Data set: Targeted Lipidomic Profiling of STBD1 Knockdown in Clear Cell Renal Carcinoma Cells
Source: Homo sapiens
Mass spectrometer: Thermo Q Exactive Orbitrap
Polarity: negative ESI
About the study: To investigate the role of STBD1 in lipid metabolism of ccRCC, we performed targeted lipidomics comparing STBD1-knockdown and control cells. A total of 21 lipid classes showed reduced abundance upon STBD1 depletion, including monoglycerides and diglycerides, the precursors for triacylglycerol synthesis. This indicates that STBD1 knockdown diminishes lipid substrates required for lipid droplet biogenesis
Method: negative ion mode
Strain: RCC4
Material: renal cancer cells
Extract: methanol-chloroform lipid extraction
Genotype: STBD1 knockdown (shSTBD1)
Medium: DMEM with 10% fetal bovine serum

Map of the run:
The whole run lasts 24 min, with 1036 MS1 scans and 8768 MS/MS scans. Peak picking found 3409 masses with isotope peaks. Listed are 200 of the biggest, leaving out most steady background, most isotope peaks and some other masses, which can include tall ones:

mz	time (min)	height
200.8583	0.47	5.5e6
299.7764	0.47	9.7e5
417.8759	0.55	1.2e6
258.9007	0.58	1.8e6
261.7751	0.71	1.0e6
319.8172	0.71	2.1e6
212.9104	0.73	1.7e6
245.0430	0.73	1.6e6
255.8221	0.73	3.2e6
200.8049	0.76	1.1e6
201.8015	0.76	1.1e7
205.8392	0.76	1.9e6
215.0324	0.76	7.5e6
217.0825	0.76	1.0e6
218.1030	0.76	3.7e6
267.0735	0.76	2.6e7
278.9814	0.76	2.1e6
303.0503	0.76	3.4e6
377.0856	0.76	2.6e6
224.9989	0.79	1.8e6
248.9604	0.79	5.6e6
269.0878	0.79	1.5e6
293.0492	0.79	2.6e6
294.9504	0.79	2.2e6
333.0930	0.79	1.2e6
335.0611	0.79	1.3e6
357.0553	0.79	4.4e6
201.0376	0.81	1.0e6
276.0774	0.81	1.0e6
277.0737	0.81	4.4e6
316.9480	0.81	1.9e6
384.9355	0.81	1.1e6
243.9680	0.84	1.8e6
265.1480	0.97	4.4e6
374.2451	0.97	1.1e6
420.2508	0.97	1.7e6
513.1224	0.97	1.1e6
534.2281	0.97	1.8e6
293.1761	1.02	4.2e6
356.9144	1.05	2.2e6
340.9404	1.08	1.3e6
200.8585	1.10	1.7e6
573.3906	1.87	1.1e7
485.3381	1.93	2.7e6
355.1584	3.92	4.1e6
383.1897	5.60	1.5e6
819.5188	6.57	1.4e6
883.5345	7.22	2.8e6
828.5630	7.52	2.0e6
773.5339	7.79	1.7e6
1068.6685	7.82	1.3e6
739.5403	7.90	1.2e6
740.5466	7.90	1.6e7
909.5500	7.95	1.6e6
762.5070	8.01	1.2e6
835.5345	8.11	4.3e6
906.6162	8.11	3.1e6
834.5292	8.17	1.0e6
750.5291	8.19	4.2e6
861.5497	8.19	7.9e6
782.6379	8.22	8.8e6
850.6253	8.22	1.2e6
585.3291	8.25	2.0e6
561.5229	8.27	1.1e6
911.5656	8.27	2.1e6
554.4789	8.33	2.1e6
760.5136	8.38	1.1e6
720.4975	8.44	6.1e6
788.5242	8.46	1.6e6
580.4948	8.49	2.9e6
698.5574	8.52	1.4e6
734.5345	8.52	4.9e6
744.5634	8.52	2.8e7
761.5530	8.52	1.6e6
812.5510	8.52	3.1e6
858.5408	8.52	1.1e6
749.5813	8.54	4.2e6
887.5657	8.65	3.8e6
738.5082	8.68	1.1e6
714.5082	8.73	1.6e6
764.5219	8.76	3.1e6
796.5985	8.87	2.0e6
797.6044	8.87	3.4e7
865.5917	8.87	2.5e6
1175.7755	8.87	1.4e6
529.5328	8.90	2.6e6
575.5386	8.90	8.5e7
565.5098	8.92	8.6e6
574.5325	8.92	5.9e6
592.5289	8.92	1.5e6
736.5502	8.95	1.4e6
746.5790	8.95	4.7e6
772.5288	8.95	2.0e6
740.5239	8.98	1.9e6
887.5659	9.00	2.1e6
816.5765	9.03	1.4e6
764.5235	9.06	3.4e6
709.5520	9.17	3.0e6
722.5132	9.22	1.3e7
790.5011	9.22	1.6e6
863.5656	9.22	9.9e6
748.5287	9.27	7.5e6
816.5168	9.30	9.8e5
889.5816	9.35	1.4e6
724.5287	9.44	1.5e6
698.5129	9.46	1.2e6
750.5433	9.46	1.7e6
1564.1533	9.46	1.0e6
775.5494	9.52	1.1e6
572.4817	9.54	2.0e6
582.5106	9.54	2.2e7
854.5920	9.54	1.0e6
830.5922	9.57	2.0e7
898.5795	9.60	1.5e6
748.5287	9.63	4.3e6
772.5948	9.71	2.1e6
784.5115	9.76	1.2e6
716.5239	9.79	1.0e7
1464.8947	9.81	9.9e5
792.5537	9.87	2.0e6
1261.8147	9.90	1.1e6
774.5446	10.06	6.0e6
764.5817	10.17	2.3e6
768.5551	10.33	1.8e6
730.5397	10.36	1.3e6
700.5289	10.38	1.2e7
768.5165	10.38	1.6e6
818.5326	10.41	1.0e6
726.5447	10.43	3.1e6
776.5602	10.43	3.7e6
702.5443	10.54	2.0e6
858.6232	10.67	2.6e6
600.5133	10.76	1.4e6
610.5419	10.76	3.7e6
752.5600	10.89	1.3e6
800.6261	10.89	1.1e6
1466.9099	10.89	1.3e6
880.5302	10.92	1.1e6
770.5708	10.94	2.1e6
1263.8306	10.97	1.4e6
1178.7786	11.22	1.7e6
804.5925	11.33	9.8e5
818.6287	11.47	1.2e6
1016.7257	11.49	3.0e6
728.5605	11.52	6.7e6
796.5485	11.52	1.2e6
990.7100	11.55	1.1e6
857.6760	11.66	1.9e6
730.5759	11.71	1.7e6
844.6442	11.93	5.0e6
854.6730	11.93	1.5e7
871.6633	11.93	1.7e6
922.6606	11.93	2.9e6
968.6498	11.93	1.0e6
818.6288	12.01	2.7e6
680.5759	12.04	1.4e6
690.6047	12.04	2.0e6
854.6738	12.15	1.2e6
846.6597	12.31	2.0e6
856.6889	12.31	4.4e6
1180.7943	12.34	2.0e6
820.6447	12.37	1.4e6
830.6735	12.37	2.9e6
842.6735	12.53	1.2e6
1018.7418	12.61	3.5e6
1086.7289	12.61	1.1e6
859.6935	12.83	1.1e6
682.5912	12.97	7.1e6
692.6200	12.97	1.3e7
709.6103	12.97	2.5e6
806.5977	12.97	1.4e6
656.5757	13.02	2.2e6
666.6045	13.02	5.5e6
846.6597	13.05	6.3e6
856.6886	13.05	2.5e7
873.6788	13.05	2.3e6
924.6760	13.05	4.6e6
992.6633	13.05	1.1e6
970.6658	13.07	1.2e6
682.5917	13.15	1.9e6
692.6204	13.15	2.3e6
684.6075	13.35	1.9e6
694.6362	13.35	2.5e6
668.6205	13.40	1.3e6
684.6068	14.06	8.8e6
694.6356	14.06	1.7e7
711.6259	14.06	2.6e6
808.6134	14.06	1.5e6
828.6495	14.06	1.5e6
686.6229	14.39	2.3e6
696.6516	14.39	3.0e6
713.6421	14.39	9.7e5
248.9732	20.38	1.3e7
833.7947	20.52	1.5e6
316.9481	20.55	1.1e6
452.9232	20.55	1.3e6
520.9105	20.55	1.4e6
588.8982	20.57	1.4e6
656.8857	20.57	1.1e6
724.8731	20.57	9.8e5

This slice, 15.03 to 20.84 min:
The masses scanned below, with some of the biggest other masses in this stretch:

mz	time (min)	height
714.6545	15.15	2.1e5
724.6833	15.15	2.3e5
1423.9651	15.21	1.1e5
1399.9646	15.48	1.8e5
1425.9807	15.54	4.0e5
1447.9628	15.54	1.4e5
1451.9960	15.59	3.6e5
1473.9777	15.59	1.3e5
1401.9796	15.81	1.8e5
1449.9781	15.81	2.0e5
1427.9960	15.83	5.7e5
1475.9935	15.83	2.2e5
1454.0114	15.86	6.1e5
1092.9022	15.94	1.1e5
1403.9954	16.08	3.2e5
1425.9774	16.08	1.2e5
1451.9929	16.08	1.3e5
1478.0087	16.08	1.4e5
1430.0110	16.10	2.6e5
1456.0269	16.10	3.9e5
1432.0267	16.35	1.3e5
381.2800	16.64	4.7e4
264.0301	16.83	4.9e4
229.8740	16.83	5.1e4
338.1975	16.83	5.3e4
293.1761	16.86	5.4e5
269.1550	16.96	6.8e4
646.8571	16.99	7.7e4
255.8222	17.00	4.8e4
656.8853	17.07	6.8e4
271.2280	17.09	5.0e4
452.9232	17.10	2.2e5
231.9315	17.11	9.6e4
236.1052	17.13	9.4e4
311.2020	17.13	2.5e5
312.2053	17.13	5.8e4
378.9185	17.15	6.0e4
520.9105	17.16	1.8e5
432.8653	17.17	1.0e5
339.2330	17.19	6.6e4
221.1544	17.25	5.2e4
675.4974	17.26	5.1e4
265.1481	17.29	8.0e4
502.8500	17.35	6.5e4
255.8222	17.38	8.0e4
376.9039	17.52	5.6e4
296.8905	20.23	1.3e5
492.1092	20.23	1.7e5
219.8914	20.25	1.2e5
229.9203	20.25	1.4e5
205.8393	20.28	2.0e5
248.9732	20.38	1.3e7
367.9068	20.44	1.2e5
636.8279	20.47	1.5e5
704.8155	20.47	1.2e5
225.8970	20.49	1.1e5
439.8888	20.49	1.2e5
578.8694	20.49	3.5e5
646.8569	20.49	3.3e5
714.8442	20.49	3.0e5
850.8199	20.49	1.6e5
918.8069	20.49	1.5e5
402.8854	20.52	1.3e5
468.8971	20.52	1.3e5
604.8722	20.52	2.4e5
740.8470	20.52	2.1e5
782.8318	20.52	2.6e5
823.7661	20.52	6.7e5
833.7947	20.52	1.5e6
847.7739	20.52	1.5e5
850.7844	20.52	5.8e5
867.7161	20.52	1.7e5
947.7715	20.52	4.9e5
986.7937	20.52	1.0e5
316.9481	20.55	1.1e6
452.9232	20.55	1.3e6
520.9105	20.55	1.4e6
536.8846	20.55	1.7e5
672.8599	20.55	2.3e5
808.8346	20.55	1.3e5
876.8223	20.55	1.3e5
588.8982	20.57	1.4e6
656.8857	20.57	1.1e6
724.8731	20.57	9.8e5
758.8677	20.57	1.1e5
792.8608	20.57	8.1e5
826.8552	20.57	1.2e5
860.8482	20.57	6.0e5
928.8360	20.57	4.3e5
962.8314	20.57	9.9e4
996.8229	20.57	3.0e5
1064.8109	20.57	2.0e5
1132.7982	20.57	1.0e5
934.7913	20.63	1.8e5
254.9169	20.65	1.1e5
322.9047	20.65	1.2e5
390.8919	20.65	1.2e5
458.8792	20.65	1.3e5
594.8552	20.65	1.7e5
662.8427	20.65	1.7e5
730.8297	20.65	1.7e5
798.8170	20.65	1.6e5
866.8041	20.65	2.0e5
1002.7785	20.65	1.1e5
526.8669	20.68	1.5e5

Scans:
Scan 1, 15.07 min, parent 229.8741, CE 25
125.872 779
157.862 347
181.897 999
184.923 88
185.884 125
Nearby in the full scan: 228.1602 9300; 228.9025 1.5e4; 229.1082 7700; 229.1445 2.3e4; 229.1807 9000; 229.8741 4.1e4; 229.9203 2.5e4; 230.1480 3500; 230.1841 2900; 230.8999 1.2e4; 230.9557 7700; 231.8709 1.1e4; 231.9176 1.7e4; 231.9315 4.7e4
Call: Likely inorganic or metal-containing ion.

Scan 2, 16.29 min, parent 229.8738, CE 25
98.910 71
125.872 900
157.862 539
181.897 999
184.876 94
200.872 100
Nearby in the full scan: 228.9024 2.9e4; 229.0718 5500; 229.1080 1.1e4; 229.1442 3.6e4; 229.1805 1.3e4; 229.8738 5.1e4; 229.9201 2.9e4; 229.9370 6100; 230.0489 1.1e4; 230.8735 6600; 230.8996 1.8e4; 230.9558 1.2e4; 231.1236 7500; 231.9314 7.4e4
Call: Likely inorganic or metal-containing ion.

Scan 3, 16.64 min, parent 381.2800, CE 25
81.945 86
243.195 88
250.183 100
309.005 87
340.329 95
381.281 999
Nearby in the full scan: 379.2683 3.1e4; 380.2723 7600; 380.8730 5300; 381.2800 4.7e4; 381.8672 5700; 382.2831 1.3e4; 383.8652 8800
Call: Tentative composition C26H37O2-.

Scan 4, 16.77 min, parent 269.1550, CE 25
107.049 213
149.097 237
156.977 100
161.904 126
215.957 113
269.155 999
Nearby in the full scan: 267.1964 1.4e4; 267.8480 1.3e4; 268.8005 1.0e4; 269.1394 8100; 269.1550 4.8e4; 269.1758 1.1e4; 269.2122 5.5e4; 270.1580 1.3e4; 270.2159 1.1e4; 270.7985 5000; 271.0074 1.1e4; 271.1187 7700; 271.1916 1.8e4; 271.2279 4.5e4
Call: C18H21O2-; most likely C18H22O2 as [M-H]-. No structure assigned. The spectrum may be mixed.

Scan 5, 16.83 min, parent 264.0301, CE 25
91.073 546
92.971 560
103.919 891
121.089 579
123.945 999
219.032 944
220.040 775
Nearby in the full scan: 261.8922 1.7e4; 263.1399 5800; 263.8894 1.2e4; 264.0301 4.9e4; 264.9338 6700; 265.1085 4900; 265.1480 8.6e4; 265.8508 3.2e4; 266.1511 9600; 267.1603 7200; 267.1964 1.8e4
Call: Likely inorganic or metal-containing ion. This scan alone may not settle the call.

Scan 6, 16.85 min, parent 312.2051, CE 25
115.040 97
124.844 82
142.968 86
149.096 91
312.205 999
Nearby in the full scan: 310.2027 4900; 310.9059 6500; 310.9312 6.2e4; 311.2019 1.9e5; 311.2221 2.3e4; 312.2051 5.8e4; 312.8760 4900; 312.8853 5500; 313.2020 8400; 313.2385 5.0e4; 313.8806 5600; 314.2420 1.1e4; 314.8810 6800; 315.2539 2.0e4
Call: Tentative composition C21H27O2-. The selected precursor is its M+1 isotope peak.

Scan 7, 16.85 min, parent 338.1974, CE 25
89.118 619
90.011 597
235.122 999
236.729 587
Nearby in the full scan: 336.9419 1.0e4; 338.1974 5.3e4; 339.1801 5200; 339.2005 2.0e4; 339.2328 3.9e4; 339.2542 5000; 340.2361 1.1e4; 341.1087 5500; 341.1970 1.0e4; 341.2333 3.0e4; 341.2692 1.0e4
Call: Tentative composition C18H28NO5-.
Assigned peaks:
- 235.122 C13H17NO3-•
Chance of each structure for C17H27NO3 [M+HCOO]-:
- Nordihydrocapsaicin, COc1cc(CNC(=O)CCCCCC(C)C)ccc1O (11%)
- something else (89%)

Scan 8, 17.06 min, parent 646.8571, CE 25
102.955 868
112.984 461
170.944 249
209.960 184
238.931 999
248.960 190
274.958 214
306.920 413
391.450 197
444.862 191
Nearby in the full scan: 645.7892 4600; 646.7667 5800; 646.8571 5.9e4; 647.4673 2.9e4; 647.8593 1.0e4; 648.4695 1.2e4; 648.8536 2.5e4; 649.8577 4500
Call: Likely inorganic or metal-containing ion.

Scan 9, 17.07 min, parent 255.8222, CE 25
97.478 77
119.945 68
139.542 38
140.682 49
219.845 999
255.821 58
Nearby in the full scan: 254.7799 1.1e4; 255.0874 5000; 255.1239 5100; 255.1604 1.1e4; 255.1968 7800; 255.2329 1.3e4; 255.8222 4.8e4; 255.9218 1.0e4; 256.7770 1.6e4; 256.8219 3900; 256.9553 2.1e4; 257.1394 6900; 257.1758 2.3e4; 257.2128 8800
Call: Likely inorganic or metal-containing ion. This scan alone may not settle the call.

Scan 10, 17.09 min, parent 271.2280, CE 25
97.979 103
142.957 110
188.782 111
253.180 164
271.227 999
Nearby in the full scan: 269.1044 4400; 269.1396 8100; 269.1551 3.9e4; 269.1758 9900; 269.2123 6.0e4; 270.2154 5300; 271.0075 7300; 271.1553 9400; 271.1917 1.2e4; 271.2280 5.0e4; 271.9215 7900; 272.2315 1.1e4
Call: Tentative composition C16H31O3-.

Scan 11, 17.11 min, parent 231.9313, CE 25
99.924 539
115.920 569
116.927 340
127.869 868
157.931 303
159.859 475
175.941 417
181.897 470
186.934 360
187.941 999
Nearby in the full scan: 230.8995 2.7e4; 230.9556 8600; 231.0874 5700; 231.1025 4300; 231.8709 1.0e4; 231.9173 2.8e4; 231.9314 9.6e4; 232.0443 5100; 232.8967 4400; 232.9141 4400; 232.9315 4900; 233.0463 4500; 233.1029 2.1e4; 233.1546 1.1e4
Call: Likely inorganic or metal-containing ion.

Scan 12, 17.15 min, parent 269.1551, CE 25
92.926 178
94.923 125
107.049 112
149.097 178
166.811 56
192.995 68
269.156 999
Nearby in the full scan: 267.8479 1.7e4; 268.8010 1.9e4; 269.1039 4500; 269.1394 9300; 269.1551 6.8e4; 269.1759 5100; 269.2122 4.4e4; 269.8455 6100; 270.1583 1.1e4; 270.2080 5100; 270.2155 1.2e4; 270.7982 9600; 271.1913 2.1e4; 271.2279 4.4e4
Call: Tentative composition C18H21O2-. The spectrum may be mixed.

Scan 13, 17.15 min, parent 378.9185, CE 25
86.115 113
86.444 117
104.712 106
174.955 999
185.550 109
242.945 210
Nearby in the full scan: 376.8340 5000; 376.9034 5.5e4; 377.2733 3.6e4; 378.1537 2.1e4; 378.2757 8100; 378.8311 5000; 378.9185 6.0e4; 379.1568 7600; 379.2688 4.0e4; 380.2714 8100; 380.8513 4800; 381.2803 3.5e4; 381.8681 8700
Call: Likely inorganic or metal-containing ion. This scan alone may not settle the call.

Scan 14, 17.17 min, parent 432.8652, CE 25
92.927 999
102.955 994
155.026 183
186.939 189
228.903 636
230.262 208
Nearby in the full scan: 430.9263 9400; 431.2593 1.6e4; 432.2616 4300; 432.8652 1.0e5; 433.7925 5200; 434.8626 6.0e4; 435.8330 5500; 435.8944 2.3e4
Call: Likely inorganic or metal-containing ion.

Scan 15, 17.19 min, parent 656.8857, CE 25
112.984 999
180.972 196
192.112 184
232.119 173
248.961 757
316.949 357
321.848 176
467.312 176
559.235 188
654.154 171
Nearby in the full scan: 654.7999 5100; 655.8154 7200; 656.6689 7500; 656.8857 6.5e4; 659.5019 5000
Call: Likely inorganic or metal-containing ion.

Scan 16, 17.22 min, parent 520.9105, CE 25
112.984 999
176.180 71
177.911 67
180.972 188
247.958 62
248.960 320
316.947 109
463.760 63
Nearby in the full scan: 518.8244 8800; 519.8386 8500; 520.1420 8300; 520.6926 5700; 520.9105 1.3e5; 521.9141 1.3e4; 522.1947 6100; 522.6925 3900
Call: Likely inorganic or metal-containing ion.

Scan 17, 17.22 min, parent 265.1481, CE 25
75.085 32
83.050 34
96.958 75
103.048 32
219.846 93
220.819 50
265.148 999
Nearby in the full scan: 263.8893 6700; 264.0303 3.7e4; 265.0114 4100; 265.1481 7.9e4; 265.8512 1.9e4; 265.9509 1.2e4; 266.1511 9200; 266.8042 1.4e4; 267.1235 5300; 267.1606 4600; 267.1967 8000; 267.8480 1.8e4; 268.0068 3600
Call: Likely inorganic or metal-containing ion. This scan alone may not settle the call.

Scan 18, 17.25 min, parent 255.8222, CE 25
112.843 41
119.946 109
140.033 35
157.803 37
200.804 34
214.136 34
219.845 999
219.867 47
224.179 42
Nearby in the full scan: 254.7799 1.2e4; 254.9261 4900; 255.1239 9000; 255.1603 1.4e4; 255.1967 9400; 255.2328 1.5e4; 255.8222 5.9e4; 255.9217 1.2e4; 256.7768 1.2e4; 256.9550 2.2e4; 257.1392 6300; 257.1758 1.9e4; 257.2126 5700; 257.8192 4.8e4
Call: Likely inorganic or metal-containing ion. This scan alone may not settle the call.

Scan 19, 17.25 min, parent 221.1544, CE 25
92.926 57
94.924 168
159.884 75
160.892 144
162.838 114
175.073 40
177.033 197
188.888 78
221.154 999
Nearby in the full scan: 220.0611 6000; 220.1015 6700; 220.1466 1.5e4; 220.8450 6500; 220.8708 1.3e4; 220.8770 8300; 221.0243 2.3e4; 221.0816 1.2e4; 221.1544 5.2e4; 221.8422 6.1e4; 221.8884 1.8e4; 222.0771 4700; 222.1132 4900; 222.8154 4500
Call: Ion formula C14H21O2-; adduct and structure open. May be an in-source fragment. The spectrum may be mixed.

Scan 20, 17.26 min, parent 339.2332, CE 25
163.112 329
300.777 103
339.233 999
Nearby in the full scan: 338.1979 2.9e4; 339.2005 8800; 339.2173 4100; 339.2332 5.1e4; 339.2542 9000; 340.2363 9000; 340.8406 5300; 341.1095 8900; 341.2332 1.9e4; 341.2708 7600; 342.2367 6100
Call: C23H31O2-; most likely C23H32O2 as [M-H]-. No structure assigned. Class: Benzene and substituted derivatives. This scan alone may not settle the call.
Assigned peaks:
- 163.112 C11H15O-
- 339.233 precursor
Chance of each structure for C23H32O2 [M-H]-:
- 2,2`-Methylenebis(6-tert-butyl-p-cresol), Cc1cc(Cc2cc(C)cc(C(C)(C)C)c2O)c(O)c(C(C)(C)C)c1 (31%)
- Cc1ccc(Cc2ccc(C)c(C(C)(C)C)c2O)c(O)c1C(C)(C)C (5%)
- Cc1cc(O)c(C(C)(C)C)cc1Cc1cc(C(C)(C)C)c(O)cc1C (3%)
- something else (61%)

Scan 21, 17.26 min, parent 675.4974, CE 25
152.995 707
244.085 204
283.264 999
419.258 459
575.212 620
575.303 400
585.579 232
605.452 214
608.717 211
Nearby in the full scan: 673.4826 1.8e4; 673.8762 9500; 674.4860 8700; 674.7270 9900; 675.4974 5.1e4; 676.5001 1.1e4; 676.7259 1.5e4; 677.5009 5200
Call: C37H72O8P-; most likely C37H73O8P as [M-H]-. No structure assigned.

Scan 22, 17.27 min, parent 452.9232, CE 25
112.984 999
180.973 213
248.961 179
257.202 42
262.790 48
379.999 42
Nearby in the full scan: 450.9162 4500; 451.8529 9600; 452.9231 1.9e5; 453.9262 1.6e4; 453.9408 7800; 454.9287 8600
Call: Likely inorganic or metal-containing ion.

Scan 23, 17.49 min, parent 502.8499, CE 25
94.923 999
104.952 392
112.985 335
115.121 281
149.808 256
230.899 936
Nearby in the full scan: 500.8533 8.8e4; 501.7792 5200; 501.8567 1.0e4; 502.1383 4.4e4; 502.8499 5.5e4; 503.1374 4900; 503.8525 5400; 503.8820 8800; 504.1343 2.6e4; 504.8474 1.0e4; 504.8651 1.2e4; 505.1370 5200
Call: Likely inorganic or metal-containing ion.

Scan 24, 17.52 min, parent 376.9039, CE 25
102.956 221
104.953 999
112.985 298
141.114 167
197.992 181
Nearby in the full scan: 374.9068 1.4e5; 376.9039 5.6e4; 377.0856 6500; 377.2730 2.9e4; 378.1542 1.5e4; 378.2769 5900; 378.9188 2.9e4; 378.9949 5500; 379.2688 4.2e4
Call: Likely inorganic or metal-containing ion.

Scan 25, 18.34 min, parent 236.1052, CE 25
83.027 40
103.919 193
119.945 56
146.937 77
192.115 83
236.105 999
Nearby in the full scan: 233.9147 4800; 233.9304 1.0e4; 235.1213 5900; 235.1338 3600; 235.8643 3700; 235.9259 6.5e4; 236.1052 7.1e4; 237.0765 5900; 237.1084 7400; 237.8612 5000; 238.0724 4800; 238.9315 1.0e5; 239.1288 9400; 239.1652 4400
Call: Likely inorganic or metal-containing ion. This scan alone may not settle the call.

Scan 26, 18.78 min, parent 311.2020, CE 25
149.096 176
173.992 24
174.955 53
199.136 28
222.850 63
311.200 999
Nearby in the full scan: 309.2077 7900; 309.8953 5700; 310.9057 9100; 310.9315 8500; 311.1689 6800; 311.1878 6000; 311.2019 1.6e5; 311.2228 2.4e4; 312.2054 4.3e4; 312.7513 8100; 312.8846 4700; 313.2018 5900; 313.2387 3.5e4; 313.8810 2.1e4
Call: C21H27O2-; most likely C21H28O2 as [M-H]-. No structure assigned. Class: Benzene and substituted derivatives.
Assigned peaks:
- 149.096 C10H13O-
- 311.200 precursor
Chance of each structure for C21H28O2 [M-H]-:
- 2-tert-butyl-4-[(3-tert-butyl-4-hydroxyphenyl)methyl]phenol, CC(C)(C)c1cc(Cc2ccc(O)c(C(C)(C)C)c2)ccc1O (9%)
- Cc1cc(O)c(C(C)C)cc1Cc1cc(C(C)C)c(O)cc1C (7%)
- 2-[(3,5-diethyl-2-hydroxyphenyl)methyl]-4,6-diethylphenol, CCc1cc(CC)c(O)c(Cc2cc(CC)cc(CC)c2O)c1 (7%)
- 4-tert-butyl-2-[(5-tert-butyl-2-hydroxyphenyl)methyl]phenol, CC(C)(C)c1ccc(O)c(Cc2cc(C(C)(C)C)ccc2O)c1 (6%)
- 2-tert-butyl-6-[(3-tert-butyl-2-hydroxyphenyl)methyl]phenol, CC(C)(C)c1cccc(Cc2cccc(C(C)(C)C)c2O)c1O (4%)
- something else (67%)

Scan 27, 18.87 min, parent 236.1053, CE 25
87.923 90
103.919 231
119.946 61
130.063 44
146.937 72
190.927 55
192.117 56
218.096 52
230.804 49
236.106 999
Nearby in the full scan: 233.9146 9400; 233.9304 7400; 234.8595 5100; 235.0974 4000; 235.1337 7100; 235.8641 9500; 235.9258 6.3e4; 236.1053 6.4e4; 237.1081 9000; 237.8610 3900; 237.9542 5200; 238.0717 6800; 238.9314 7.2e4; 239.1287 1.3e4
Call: Likely inorganic or metal-containing ion. The spectrum may be mixed.

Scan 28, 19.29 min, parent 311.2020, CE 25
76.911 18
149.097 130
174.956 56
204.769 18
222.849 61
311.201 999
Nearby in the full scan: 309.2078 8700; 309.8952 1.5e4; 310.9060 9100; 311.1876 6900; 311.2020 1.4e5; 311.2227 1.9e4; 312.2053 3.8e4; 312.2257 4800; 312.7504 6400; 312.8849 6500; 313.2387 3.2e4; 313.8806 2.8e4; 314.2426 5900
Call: C21H27O2-; most likely C21H28O2 as [M-H]-. No structure assigned.

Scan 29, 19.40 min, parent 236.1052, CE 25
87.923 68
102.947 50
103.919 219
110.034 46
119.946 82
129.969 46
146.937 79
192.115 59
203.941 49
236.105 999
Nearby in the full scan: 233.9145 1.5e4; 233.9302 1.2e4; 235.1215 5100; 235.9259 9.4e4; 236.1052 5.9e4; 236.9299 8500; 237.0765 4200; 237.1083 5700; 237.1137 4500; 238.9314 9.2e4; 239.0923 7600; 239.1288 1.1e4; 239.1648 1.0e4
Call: Likely inorganic or metal-containing ion. The spectrum may be mixed.

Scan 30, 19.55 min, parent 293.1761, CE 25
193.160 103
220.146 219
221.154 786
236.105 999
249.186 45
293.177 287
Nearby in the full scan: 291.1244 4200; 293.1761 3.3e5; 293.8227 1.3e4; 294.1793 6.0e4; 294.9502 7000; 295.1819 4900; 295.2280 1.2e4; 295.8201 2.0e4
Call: Ion formula C17H25O4-; adduct and structure open.
Assigned peaks:
- 193.160 C13H21O-
- 220.146 C14H20O2-•
- 221.154 C14H21O2- (loss of C3H4O2)
- 236.105 C13H16O4-•
- 249.186 C16H25O2- (loss of CO2)
- 293.177 precursor

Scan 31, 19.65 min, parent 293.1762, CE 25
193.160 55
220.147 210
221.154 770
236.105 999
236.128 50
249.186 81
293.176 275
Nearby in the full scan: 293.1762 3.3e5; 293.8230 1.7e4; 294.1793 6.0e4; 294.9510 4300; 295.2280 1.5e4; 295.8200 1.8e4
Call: Ion formula C17H25O4-; adduct and structure open.
Assigned peaks:
- 193.160 C13H21O-
- 220.147 C14H20O2-•
- 221.154 C14H21O2- (loss of C3H4O2)
- 236.105 C13H16O4-•
- 249.186 C16H25O2- (loss of CO2)
- 293.176 precursor

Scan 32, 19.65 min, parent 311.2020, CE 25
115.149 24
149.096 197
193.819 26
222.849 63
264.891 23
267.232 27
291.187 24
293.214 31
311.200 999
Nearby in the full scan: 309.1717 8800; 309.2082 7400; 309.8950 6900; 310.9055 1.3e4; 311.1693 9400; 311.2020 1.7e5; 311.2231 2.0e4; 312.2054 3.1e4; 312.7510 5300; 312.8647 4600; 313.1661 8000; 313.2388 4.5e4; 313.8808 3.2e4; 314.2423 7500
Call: Tentative composition C21H27O2-.
Assigned peaks:
- 115.149 C8H19-
- 149.096 C10H13O-
- 311.200 precursor

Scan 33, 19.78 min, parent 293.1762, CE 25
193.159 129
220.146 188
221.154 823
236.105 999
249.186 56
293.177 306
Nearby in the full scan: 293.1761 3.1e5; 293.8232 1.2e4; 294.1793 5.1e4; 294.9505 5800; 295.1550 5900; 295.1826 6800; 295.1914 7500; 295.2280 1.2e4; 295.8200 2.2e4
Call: Ion formula C17H25O4-; adduct and structure open.
Assigned peaks:
- 193.159 C13H21O-
- 220.146 C14H20O2-•
- 221.154 C14H21O2- (loss of C3H4O2)
- 236.105 C13H16O4-•
- 249.186 C16H25O2- (loss of CO2)
- 293.177 precursor

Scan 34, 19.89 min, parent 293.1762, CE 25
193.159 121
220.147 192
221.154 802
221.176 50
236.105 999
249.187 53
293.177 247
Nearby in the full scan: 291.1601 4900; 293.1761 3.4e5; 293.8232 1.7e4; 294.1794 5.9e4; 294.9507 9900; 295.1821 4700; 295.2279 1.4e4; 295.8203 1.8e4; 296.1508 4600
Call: Ion formula C17H25O4-; adduct and structure open.
Assigned peaks:
- 193.159 C13H21O-
- 220.147 C14H20O2-•
- 221.154 C14H21O2- (loss of C3H4O2)
- 236.105 C13H16O4-•
- 249.187 C16H25O2- (loss of CO2)
- 293.177 precursor

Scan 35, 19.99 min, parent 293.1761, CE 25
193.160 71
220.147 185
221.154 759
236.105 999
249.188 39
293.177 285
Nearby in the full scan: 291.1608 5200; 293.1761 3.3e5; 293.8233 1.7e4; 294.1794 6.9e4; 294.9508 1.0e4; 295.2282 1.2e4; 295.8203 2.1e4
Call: Ion formula C17H25O4-; adduct and structure open.
Assigned peaks:
- 193.160 C13H21O-
- 220.147 C14H20O2-•
- 221.154 C14H21O2- (loss of C3H4O2)
- 236.105 C13H16O4-•
- 293.177 precursor

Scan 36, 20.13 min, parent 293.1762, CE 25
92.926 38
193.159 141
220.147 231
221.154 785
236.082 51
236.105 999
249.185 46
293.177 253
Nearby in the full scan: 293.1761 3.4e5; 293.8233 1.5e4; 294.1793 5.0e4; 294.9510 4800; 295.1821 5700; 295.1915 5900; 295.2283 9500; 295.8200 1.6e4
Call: Ion formula C17H25O4-; adduct and structure open.
Assigned peaks:
- 193.159 C13H21O-
- 220.147 C14H20O2-•
- 221.154 C14H21O2- (loss of C3H4O2)
- 236.105 C13H16O4-•
- 249.185 C16H25O2- (loss of CO2)
- 293.177 precursor

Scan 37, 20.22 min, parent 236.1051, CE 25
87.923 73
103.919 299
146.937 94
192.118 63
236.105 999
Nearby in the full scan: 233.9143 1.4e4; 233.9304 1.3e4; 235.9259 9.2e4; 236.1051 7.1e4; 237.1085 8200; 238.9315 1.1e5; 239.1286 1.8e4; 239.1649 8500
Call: Likely inorganic or metal-containing ion. The spectrum may be mixed.

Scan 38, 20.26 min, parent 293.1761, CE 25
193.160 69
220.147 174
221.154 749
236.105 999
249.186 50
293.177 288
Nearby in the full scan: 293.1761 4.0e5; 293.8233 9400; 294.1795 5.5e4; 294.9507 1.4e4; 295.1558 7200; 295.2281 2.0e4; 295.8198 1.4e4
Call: Ion formula C17H25O4-; adduct and structure open.
Assigned peaks:
- 193.160 C13H21O-
- 220.147 C14H20O2-•
- 221.154 C14H21O2- (loss of C3H4O2)
- 236.105 C13H16O4-•
- 249.186 C16H25O2- (loss of CO2)
- 293.177 precursor

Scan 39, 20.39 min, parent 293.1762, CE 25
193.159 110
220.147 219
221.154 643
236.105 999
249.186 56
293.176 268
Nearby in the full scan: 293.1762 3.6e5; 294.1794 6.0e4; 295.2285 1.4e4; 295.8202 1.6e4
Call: Ion formula C17H25O4-; adduct and structure open.
Assigned peaks:
- 193.159 C13H21O-
- 220.147 C14H20O2-•
- 221.154 C14H21O2- (loss of C3H4O2)
- 236.105 C13H16O4-•
- 249.186 C16H25O2- (loss of CO2)
- 293.176 precursor

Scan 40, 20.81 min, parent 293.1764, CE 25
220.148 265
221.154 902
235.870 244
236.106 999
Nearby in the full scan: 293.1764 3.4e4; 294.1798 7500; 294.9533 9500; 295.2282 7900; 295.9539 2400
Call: C17H25O4-; most likely C17H26O4 as [M-H]-. No structure assigned.
Assigned peaks:
- 221.154 C14H21O2- (loss of C3H4O2)
- 236.106 C13H16O4-•
Chance of each structure for C17H26O4 [M-H]-:
- CC(C)(C)C1=CC(O)(CCC(=O)O)C=C(C(C)(C)C)C1=O (36%)
- CCOC(=O)C1=CC(O)(C(C)(C)C)C(=O)C(C(C)(C)C)=C1 (4%)
- (3,5-ditert-butyl-4-hydroxyphenyl) 3-hydroxypropanoate, CC(C)(C)c1cc(OC(=O)CCO)cc(C(C)(C)C)c1O (4%)
- something else (56%)

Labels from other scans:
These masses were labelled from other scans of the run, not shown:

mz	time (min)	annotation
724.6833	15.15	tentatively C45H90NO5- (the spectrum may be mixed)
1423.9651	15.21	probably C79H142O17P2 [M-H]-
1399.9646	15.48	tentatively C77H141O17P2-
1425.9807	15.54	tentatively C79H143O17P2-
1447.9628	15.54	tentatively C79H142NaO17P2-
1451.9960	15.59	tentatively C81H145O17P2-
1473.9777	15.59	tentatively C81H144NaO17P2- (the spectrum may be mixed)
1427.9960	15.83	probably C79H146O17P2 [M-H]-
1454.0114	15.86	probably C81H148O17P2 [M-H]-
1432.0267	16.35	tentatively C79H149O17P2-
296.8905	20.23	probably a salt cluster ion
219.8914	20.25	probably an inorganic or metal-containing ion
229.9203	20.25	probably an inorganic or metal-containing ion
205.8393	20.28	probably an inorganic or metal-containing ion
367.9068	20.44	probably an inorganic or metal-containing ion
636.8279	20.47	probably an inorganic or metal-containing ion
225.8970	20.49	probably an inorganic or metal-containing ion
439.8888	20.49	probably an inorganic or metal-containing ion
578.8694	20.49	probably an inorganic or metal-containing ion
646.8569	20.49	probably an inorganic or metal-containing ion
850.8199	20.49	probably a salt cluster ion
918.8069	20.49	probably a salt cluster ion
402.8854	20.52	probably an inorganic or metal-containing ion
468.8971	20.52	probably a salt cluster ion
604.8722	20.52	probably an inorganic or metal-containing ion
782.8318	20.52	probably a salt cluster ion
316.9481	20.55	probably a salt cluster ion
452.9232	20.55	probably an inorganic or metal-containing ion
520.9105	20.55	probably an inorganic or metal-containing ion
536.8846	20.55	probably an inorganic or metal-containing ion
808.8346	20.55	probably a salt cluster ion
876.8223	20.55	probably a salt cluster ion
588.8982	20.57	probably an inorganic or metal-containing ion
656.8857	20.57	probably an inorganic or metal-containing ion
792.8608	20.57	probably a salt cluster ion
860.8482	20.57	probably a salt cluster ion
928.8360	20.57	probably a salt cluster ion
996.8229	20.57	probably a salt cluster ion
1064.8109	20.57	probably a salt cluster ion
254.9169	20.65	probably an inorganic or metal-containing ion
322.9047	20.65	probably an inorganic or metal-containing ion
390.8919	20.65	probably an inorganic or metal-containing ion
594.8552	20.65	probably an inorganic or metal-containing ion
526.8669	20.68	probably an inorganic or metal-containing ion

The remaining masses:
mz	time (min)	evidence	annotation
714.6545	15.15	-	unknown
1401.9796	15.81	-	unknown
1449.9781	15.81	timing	probably [M+Na-2H]- of the molecule that gives 1427.9960 (C79H146O17P2)
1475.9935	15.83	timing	probably [M+Na-2H]- of the molecule that gives 1454.0114 (C81H148O17P2)
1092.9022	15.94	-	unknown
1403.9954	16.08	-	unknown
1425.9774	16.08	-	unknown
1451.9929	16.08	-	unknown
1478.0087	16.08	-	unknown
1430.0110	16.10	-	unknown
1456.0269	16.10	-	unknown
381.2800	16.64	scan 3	tentatively C26H37O2-
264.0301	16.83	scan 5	probably an inorganic or metal-containing ion
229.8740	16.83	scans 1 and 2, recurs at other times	probably an inorganic or metal-containing ion (perhaps background, or a peak's tail)
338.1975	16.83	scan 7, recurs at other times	tentatively C18H28NO5- (perhaps background, or a peak's tail)
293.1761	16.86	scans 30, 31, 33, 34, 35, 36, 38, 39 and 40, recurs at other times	probably C17H26O4 [M-H]- (perhaps background, or a peak's tail)
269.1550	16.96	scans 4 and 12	probably C18H22O2 [M-H]- (the spectrum may be mixed)
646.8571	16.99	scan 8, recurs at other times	probably an inorganic or metal-containing ion (perhaps background, or a peak's tail)
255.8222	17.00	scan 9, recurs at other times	probably an inorganic or metal-containing ion (perhaps background, or a peak's tail)
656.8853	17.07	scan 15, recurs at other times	probably an inorganic or metal-containing ion (perhaps background, or a peak's tail)
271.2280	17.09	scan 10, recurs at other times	tentatively C16H31O3- (perhaps background, or a peak's tail)
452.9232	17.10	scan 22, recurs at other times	probably an inorganic or metal-containing ion (perhaps background, or a peak's tail)
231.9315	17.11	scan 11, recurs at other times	probably an inorganic or metal-containing ion (perhaps background, or a peak's tail)
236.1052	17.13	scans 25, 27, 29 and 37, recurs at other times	probably an inorganic or metal-containing ion (perhaps background, or a peak's tail)
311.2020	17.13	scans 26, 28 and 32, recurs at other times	probably C21H28O2 [M-H]- (perhaps background, or a peak's tail)
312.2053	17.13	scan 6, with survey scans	probably an isotope peak of 311.2020
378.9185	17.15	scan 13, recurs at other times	probably an inorganic or metal-containing ion (perhaps background, or a peak's tail)
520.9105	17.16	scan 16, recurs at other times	probably an inorganic or metal-containing ion (perhaps background, or a peak's tail)
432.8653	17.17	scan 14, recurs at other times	probably an inorganic or metal-containing ion (perhaps background, or a peak's tail)
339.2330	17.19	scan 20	probably C23H32O2 [M-H]-
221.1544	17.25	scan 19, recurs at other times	probably C14H21O2- (the spectrum may be mixed) (perhaps background, or a peak's tail)
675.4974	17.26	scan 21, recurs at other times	probably C37H73O8P [M-H]- (perhaps background, or a peak's tail)
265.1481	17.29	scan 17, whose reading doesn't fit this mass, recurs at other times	unknown (perhaps background, or a peak's tail)
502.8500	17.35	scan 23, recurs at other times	probably an inorganic or metal-containing ion (perhaps background, or a peak's tail)
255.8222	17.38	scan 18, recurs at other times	probably an inorganic or metal-containing ion (perhaps background, or a peak's tail)
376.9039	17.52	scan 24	probably an inorganic or metal-containing ion
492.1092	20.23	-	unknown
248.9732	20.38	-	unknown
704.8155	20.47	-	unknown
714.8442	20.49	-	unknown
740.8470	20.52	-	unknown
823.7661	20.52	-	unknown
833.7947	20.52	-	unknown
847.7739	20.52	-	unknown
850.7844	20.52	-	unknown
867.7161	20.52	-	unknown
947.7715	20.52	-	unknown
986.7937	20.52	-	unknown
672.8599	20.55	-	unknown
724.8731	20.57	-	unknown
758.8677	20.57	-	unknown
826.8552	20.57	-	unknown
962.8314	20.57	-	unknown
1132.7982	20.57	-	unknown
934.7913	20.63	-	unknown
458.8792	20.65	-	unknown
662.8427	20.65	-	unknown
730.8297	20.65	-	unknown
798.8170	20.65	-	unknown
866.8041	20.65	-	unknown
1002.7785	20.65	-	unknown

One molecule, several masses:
- At 15.83 min, 2 masses probably come from one molecule, C79H146O17P2: 1427.9960 [M-H]- and 1449.9781 [M+Na-2H]-.
- At 15.86 min, 2 masses probably come from one molecule, C81H148O17P2: 1454.0114 [M-H]- and 1475.9935 [M+Na-2H]-.